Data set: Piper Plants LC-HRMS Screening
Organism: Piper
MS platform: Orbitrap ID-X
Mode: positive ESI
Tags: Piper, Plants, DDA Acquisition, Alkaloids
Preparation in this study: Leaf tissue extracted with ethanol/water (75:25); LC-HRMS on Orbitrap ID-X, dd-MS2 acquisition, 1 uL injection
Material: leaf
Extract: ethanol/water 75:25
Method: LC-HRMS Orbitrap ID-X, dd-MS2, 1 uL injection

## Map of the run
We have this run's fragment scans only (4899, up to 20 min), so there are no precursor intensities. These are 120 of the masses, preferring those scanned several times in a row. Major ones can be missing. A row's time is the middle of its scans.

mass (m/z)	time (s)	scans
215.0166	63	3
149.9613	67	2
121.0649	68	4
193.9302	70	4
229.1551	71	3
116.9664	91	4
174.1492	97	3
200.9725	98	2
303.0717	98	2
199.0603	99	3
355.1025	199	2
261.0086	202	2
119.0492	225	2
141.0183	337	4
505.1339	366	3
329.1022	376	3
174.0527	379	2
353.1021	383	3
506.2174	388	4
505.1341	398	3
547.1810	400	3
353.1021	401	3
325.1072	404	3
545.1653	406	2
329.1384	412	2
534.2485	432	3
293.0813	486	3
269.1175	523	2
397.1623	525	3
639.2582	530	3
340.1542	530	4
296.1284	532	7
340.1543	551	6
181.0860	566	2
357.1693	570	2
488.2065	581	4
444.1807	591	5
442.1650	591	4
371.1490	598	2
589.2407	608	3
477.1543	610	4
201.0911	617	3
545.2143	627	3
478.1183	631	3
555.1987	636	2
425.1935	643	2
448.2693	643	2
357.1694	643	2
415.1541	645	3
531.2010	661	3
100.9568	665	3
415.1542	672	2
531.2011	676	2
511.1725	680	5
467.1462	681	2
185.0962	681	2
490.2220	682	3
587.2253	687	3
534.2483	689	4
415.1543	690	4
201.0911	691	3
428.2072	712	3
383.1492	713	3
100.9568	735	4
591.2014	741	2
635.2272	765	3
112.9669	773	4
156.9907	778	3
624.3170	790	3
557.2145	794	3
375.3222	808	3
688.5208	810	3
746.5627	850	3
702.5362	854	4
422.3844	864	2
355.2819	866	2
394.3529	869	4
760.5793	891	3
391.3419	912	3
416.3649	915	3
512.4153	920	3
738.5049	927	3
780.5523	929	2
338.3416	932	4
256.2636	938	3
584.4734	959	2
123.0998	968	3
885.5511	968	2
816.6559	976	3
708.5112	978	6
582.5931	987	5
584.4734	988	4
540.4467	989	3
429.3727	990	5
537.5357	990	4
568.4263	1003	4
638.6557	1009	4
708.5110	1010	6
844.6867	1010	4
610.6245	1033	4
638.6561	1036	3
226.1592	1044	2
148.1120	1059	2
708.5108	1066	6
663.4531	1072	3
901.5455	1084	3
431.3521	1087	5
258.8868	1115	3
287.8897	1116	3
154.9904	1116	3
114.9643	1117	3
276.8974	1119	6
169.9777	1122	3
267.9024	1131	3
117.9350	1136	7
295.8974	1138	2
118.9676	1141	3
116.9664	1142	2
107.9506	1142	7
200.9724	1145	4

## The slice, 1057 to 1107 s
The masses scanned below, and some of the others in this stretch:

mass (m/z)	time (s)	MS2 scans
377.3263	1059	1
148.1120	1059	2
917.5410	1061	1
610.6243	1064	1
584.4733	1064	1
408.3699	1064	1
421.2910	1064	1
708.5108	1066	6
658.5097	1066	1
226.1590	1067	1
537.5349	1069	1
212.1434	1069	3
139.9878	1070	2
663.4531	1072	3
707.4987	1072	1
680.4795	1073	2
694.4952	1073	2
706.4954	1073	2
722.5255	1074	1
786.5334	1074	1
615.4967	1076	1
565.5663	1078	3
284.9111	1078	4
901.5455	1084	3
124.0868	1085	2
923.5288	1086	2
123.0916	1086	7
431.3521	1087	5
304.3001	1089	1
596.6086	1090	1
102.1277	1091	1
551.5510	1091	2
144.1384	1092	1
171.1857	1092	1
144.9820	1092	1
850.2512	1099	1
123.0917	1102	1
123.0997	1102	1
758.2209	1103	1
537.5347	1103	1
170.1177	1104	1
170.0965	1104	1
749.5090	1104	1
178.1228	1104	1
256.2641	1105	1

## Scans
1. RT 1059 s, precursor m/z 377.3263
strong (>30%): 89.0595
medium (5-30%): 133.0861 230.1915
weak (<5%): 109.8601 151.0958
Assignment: Composition C21H45O5+; not identified further. Confidence 0.99.
Structure candidates for C21H44O5 [M+H]+, most likely first: 2-[2-[2-(2-tridecoxyethoxy)ethoxy]ethoxy]ethanol, CCCCCCCCCCCCCOCCOCCOCCOCCO 0.28 | 2-[2-[2-[2-(11-methyldodecoxy)ethoxy]ethoxy]ethoxy]ethanol, CC(C)CCCCCCCCCCOCCOCCOCCOCCO 0.04 | 1-[2-[2-[2-(2-hexoxyethoxy)ethoxy]ethoxy]ethoxy]heptane, CCCCCCCOCCOCCOCCOCCOCCCCCC 0.03 | none of these 0.65
Fragment ions: 151.0958 C6H15O4+

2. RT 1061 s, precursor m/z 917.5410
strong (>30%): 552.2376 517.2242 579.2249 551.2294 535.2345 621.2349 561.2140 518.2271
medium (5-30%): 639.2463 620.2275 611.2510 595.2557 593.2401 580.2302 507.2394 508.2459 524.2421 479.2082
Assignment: Ion C55H73N4O8+, likely [M+H]+ of C55H72N4O8; structure open. Confidence 0.74. Likely class: Tetrapyrroles and derivatives.
Structure candidates for C55H72N4O8 [M+H]+, most likely first: C=CC1=C(C)C2=NC1=CC1=NC(=C(CC)C1=CO)C=C1N=C3C(=C1C)C(=O)OC(O)(C(=O)OC)C3=C1NC(=C2)C(C)C1CCC(=O)OCC=C(C)CCCC(C)CCCC(C)CCCC(C)C 0.45 | none of these 0.55
Fragment ions: 479.2082 C29H27N4O3+ | 507.2394 C31H31N4O3+ | 524.2421 C33H34NO5+ | 535.2345 C32H31N4O4+ | 552.2376 C34H34NO6+ | 620.2275 C37H34NO8+ | 639.2463 C35H35N4O8+

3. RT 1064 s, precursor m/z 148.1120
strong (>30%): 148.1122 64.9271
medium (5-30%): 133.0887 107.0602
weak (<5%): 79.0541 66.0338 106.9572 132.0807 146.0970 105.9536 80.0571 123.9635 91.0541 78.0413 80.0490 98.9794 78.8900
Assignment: Tentative composition C10H14N+. This spectrum alone may not be enough to confirm it.

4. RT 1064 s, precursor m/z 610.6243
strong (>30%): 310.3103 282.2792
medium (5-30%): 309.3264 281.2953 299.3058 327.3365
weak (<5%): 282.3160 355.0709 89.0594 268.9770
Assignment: Candidate ion formulas, none certain: C38H80N3O2+ 0.83. Top candidate: [M+H]+ of C38H79N3O2. Under C38H80N3O2+: assigned ions: 327.3365 C20H43N2O+, 310.3103 C20H40NO+, 309.3264 C20H41N2+, 299.3058 C18H39N2O+, 282.2792 C18H36NO+, 281.2953 C18H37N2+.

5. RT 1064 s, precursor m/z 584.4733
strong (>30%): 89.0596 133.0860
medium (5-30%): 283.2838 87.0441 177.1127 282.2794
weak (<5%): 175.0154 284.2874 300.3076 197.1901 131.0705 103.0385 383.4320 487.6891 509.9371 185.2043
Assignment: [M+NH4]+ of C30H62O9; a weak lead is CCCCCCCCCCCCCCOCCOCCOCCOCCOCCOCCOCCOCCO or something close to it. Confidence 0.58. Likely class: Organooxygen compounds.
Fragment ions: 87.0441 C4H7O2+ | 89.0596 C4H9O2+ | 133.0860 C6H13O3+ | 177.1127 C8H17O4+ | 282.2794 C18H36NO+

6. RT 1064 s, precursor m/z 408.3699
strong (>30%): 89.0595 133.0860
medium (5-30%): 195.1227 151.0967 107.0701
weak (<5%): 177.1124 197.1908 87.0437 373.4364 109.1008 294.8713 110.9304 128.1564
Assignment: [M+NH4]+ of C22H46O5; a weak lead is 2-[2-[2-(2-tetradecoxyethoxy)ethoxy]ethoxy]ethanol, CCCCCCCCCCCCCCOCCOCCOCCOCCO or something close to it. Confidence 0.65. Likely class: Organooxygen compounds.
Fragment ions: 107.0701 C4H11O3+ | 151.0967 C6H15O4+ | 195.1227 C8H19O5+

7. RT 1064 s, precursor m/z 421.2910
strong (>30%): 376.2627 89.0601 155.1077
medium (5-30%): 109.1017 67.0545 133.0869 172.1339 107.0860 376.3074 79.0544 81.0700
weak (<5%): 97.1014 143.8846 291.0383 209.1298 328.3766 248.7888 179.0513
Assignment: By mass alone: 89.0601 C4H9O2+, 81.0700 C6H9+, 79.0544 C6H7+, 67.0545 C5H7+.

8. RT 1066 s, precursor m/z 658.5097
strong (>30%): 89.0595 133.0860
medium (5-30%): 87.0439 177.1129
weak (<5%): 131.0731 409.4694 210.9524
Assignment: Ion C33H72NO11+, likely [M+NH4]+ of C33H68O11; structure open. Confidence 0.78. Likely class: Organooxygen compounds.
Structure candidates for C33H68O11 [M+NH4]+, most likely first: C13-Alcohol-10-ethoxylate, CCCCCCCCCCCCCOCCOCCOCCOCCOCCOCCOCCOCCOCCOCCO 0.23 | CCCCCCCCCCCC(C)OCCOCCOCCOCCOCCOCCOCCOCCOCCOCCO 0.20 | CC(C)CCCCCCCCCCOCCOCCOCCOCCOCCOCCOCCOCCOCCOCCO 0.05 | none of these 0.52
Fragment ions: 87.0439 C4H7O2+ | 89.0595 C4H9O2+ | 133.0860 C6H13O3+

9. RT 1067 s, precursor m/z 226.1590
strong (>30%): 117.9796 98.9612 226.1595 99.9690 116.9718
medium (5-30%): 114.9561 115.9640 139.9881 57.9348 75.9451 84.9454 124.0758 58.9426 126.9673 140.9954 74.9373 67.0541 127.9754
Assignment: By mass alone: 67.0541 C5H7+.

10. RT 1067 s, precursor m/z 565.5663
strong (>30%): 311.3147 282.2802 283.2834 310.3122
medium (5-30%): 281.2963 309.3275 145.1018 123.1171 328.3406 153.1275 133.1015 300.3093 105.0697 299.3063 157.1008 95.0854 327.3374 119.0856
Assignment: Composition C36H73N2O2+; not identified further.

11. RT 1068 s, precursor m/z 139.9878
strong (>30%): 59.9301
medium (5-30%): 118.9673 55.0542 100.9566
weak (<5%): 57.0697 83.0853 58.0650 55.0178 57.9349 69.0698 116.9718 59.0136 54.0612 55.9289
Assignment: Likely inorganic or metal-containing ion. A better scan would help confirm this. Confidence 0.69.

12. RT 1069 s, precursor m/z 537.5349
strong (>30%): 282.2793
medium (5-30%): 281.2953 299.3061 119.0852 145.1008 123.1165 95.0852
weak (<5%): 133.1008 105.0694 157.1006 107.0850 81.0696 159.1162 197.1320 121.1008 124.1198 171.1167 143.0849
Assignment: Ion C34H69N2O2+, likely [M+H]+ of C34H68N2O2; structure open. Confidence 0.89. Likely class: Fatty Acyls.
Structure candidates for C34H68N2O2 [M+H]+, most likely first: N-[2-(hexadecanoylamino)ethyl]hexadecanamide, CCCCCCCCCCCCCCCC(=O)NCCNC(=O)CCCCCCCCCCCCCCC 0.47 | none of these 0.53
Fragment ions: 81.0696 C6H9+ | 95.0852 C7H11+ | 105.0694 C8H9+ | 107.0850 C8H11+ | 119.0852 C9H11+ | 123.1165 C9H15+ | 133.1008 C10H13+ | 145.1008 C11H13+ | 157.1006 C12H13+ | 281.2953 C18H37N2+ | 282.2793 C18H36NO+ | 299.3061 C18H39N2O+

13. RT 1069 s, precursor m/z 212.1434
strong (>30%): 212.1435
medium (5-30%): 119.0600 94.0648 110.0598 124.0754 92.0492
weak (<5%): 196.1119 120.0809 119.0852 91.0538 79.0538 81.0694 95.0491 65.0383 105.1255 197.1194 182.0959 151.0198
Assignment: Tentative composition C15H18N+. Confidence 0.70.
Fragment ions: 65.0383 C5H5+ | 79.0538 C6H7+ | 81.0694 C6H9+ | 91.0538 C7H7+ | 92.0492 C6H6N+ | 94.0648 C6H8N+ | 119.0852 C9H11+ | 120.0809 C8H10N+ | 182.0959 C13H12N+ | 196.1119 C14H14N+ | 197.1194 C14H15N+• | 212.1435 C15H18N+ precursor

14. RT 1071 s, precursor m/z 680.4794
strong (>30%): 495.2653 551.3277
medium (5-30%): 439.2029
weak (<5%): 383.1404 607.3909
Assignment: [M+NH4]+ of C42H63O4P; a weak lead is Tris(2,4-di-tert-butylphenyl)phosphate, CC(C)(C)c1ccc(OP(=O)(Oc2ccc(C(C)(C)C)cc2C(C)(C)C)Oc2ccc(C(C)(C)C)cc2C(C)(C)C)c(C(C)(C)C)c1 or something close to it. Confidence 0.61.
Structure candidates for C42H63O4P [M+NH4]+, most likely first: Tris(2,4-di-tert-butylphenyl)phosphate, CC(C)(C)c1ccc(OP(=O)(Oc2ccc(C(C)(C)C)cc2C(C)(C)C)Oc2ccc(C(C)(C)C)cc2C(C)(C)C)c(C(C)(C)C)c1 0.46 | tris(3,5-ditert-butylphenyl) phosphate, CC(C)(C)c1cc(OP(=O)(Oc2cc(C(C)(C)C)cc(C(C)(C)C)c2)Oc2cc(C(C)(C)C)cc(C(C)(C)C)c2)cc(C(C)(C)C)c1 0.03 | none of these 0.51
Fragment ions: 383.1404 C22H24O4P+ | 439.2029 C26H32O4P+ | 495.2653 C30H40O4P+ | 551.3277 C34H48O4P+ | 607.3909 C38H56O4P+

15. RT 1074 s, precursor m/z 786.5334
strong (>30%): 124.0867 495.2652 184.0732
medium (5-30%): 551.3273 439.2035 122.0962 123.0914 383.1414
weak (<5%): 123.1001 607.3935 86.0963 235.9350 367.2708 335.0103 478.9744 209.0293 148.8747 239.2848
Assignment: By mass alone: 124.0867 C6H10N3+, 123.0914 C7H11N2+, 122.0962 C8H12N+.

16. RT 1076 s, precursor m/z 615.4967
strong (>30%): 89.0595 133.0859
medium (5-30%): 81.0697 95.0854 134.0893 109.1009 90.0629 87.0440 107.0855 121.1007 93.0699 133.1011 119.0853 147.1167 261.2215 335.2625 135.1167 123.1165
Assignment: Tentative composition C37H68NaO5+. Confidence 0.58.
Fragment ions: 81.0697 C6H9+ | 87.0440 C4H7O2+ | 93.0699 C7H9+ | 95.0854 C7H11+ | 107.0855 C8H11+ | 109.1009 C8H13+ | 119.0853 C9H11+ | 121.1007 C9H13+ | 123.1165 C9H15+ | 133.1011 C10H13+ | 135.1167 C10H15+ | 147.1167 C11H15+ | 261.2215 C18H29O+

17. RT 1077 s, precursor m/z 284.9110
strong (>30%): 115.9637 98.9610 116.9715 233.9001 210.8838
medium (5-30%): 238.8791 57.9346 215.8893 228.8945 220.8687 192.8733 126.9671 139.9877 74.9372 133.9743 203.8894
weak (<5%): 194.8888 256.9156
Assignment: Likely inorganic or metal-containing ion. Confidence 0.80.

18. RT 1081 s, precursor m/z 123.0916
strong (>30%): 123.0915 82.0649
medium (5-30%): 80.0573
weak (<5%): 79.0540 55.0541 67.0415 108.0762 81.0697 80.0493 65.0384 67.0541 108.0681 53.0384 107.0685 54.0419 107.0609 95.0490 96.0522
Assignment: Candidate ion formulas, none certain: C7H11N2+ 0.59. Top candidate: [M+H]+ of C7H10N2. Under C7H11N2+: assigned product ions: 82.0649 C5H8N+, 81.0697 C6H9+, 80.0493 C5H6N+, 79.0540 C6H7+, 67.0541 C5H7+, 65.0384 C5H5+, 55.0541 C4H7+, 53.0384 C4H5+. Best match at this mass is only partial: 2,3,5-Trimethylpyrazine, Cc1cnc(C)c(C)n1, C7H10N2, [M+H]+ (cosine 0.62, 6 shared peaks).

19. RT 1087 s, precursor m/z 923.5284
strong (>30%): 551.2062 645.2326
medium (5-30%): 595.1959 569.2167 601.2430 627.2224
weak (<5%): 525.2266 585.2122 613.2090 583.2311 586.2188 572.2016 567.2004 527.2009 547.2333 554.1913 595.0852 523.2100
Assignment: Tentative composition C55H72N4NaO7+. Confidence 0.62.

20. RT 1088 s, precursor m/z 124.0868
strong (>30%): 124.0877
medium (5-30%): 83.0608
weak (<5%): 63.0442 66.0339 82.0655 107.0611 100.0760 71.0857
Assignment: Mass differences fit NH3 to 107.0611. Candidate ion formulas, none certain: C6H10N3+ 0.90. Under C6H10N3+: fragment formulas: 107.0611 C6H7N2+, 83.0608 C4H7N2+, 82.0655 C5H8N+, 66.0339 C4H4N+.

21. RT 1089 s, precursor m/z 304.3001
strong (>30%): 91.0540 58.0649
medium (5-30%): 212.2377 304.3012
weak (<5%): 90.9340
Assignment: [M]+ of C21H38N: Benzododecinium, CCCCCCCCCCCC[N+](C)(C)Cc1ccccc1, or an isomer much like it. Confidence 0.96. Likely class: Benzene and substituted derivatives.
Structure candidates for C21H38N [M]+, most likely first: Benzododecinium, CCCCCCCCCCCC[N+](C)(C)Cc1ccccc1 0.48 | none of these 0.52
Fragment ions: 58.0649 C3H8N+ | 91.0540 C7H7+ | 212.2377 C14H30N+ | 304.3012 C21H38N+ precursor

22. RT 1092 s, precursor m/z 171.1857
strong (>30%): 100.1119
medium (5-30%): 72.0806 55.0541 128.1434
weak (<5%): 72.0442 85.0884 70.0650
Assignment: Composition C10H23N2+; not identified further. Confidence 1.00.
Fragment ions: 55.0541 C4H7+ | 72.0806 C4H10N+ | 100.1119 C6H14N+ | 128.1434 C8H18N+

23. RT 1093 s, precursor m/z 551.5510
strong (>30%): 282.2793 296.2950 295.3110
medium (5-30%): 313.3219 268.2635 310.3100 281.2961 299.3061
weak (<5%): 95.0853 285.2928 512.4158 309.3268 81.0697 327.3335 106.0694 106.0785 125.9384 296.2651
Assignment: [M+H]+ of C35H70N2O2; a weak lead is N-[2-(hexadecanoylamino)ethyl]heptadecanamide, CCCCCCCCCCCCCCCCC(=O)NCCNC(=O)CCCCCCCCCCCCCCC or something close to it. Confidence 0.57. Likely class: Fatty Acyls.
Fragment ions: 268.2635 C17H34NO+ | 282.2793 C18H36NO+ | 295.3110 C19H39N2+ | 296.2950 C19H38NO+ | 299.3061 C18H39N2O+ | 310.3100 C20H40NO+ | 313.3219 C19H41N2O+

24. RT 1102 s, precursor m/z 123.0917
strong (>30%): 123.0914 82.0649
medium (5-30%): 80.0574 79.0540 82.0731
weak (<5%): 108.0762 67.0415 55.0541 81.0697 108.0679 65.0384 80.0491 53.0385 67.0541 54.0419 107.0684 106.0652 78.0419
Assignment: By mass alone: 82.0649 C5H8N+, 81.0697 C6H9+, 80.0491 C5H6N+, 79.0540 C6H7+, 67.0541 C5H7+, 65.0384 C5H5+, 55.0541 C4H7+, 53.0385 C4H5+.

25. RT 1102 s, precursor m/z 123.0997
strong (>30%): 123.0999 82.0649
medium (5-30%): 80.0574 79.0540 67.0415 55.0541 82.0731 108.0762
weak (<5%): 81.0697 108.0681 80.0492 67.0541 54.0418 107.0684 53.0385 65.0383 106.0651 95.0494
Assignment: Not annotated.

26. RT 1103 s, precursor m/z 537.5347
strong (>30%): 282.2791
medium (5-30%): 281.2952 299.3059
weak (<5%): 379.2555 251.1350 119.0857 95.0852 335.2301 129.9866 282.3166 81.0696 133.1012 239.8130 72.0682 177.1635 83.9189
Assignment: [M+H]+ of C34H68N2O2; a weak lead is N-[2-(hexadecanoylamino)ethyl]hexadecanamide, CCCCCCCCCCCCCCCC(=O)NCCNC(=O)CCCCCCCCCCCCCCC or something close to it. Confidence 0.50. Likely class: Fatty Acyls.
Structure candidates for C34H68N2O2 [M+H]+, most likely first: N-[2-(hexadecanoylamino)ethyl]hexadecanamide, CCCCCCCCCCCCCCCC(=O)NCCNC(=O)CCCCCCCCCCCCCCC 0.43 | none of these 0.57
Fragment ions: 281.2952 C18H37N2+ | 282.2791 C18H36NO+ | 299.3059 C18H39N2O+

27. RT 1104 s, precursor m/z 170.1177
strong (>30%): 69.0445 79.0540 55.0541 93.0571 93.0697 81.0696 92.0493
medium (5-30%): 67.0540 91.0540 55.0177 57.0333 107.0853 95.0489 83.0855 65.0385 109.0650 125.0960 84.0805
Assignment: Composition C9H16NO2+; not identified further. Confidence 0.99.
Structure candidates for C9H15NO2 [M+H]+, most likely first: azecane-2,10-dione, O=C1CCCCCCCC(=O)N1 0.10 | none of these 0.90
Fragment ions: 55.0177 C3H3O+ | 55.0541 C4H7+ | 57.0333 C3H5O+ | 65.0385 C5H5+ | 67.0540 C5H7+ | 79.0540 C6H7+ | 81.0696 C6H9+ | 83.0855 C6H11+ | 84.0805 C5H10N+ | 91.0540 C7H7+ | 92.0493 C6H6N+ | 93.0571 C6H7N+• | 93.0697 C7H9+ | 95.0489 C6H7O+ | 107.0853 C8H11+ | 109.0650 C7H9O+ | 125.0960 C8H13O+

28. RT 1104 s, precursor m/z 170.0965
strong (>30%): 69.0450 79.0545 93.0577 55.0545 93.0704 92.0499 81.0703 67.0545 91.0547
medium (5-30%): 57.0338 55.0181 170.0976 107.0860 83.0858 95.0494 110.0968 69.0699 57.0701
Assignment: Tentative composition C12H12N+. Confidence 0.87.
Fragment ions: 55.0545 C4H7+ | 67.0545 C5H7+ | 79.0545 C6H7+ | 81.0703 C6H9+ | 91.0547 C7H7+ | 92.0499 C6H6N+ | 93.0577 C6H7N+• | 93.0704 C7H9+ | 170.0976 C12H12N+ precursor

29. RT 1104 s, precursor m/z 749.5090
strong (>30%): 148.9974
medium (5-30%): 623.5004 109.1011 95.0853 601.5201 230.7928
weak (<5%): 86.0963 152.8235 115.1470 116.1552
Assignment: Ion C41H75NaO8P+, likely [M+Na]+ of C41H75O8P; structure open. Confidence 0.74.
Fragment ions: 95.0853 C7H11+ | 109.1011 C8H13+ | 115.1470 C8H19+ | 148.9974 C2H7NaO4P+ | 601.5201 C39H69O4+

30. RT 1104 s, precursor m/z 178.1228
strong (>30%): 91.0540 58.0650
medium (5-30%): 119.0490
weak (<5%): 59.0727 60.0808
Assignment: Ion C11H16NO+, likely [M+H]+ of C11H15NO; structure open. Confidence 0.95.
Fragment ions: 58.0650 C3H8N+ | 91.0540 C7H7+ | 119.0490 C8H7O+

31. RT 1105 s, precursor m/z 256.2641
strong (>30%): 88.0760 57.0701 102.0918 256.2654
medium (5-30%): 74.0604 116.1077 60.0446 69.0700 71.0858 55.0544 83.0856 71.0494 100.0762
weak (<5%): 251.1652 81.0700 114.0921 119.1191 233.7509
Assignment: [M+H]+ of C16H33NO; probably Palmitamide, CCCCCCCCCCCCCCCC(N)=O or a near isomer. Confidence 0.88. Likely class: Fatty Acyls.
Structure candidates for C16H33NO [M+H]+, most likely first: Palmitamide, CCCCCCCCCCCCCCCC(N)=O 0.43 | none of these 0.57
Fragment ions: 55.0544 C4H7+ | 57.0701 C4H9+ | 60.0446 C2H6NO+ | 69.0700 C5H9+ | 71.0494 C4H7O+ | 71.0858 C5H11+ | 74.0604 C3H8NO+ | 81.0700 C6H9+ | 83.0856 C6H11+ | 88.0760 C4H10NO+ | 100.0762 C5H10NO+ | 102.0918 C5H12NO+ | 114.0921 C6H12NO+ | 116.1077 C6H14NO+ | 256.2654 C16H34NO+ precursor

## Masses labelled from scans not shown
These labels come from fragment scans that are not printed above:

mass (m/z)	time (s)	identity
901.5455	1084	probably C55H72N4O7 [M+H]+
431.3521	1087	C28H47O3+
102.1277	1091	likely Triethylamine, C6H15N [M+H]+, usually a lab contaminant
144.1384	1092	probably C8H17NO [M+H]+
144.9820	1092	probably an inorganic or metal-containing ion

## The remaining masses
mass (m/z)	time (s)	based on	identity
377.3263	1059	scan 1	C21H45O5+
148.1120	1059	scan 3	tentatively C10H14N+
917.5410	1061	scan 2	probably C55H72N4O8 [M+H]+
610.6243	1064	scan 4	no label
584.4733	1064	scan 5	tentatively CCCCCCCCCCCCCCOCCOCCOCCOCCOCCOCCOCCOCCO or an isomer, C30H62O9 [M+NH4]+, usually a lab contaminant
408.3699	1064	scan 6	tentatively 2-[2-[2-(2-tetradecoxyethoxy)ethoxy]ethoxy]ethanol or an isomer, C22H46O5 [M+NH4]+, usually a lab contaminant
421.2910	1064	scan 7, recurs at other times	no label (perhaps background, or a peak's tail)
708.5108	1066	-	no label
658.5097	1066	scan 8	probably C33H68O11 [M+NH4]+
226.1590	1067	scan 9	no label
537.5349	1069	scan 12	probably C34H68N2O2 [M+H]+
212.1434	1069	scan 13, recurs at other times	tentatively C15H18N+ (perhaps background, or a peak's tail)
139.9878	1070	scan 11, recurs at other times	probably an inorganic or metal-containing ion (perhaps background, or a peak's tail)
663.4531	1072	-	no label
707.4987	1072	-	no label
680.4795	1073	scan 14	tentatively Tris(2,4-di-tert-butylphenyl)phosphate or an isomer, C42H63O4P [M+NH4]+, usually a lab contaminant
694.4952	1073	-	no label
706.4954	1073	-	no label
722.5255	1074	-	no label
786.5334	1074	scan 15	no label
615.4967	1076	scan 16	tentatively C37H68NaO5+
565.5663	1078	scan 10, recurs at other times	probably C36H73N2O2+ (perhaps background, or a peak's tail)
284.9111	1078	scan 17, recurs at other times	probably an inorganic or metal-containing ion (perhaps background, or a peak's tail)
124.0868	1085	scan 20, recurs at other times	no label (perhaps background, or a peak's tail)
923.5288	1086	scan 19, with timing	probably [M+Na]+ of the molecule that gives 901.5455 (C55H72N4O7)
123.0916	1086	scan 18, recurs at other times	no label (perhaps background, or a peak's tail)
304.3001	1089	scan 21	Benzododecinium or an isomer, C21H38N [M]+, usually a lab contaminant
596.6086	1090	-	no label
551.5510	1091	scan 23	tentatively N-[2-(hexadecanoylamino)ethyl]heptadecanamide or an isomer, C35H70N2O2 [M+H]+, usually a lab contaminant
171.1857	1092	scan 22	C10H23N2+
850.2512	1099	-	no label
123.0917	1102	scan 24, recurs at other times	no label (perhaps background, or a peak's tail)
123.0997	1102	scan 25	no label
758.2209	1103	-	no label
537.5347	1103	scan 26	tentatively N-[2-(hexadecanoylamino)ethyl]hexadecanamide or an isomer, C34H68N2O2 [M+H]+, usually a lab contaminant
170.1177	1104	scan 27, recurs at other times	C9H16NO2+ (perhaps background, or a peak's tail)
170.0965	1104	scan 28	tentatively C12H12N+
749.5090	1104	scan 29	probably C41H75O8P [M+Na]+
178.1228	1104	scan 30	probably C11H15NO [M+H]+
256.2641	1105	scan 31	likely Palmitamide or an isomer, C16H33NO [M+H]+, usually a lab contaminant

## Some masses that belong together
- At 1084 s, 2 masses probably come from one molecule, C55H72N4O7: 901.5455 [M+H]+ and 923.5288 [M+Na]+.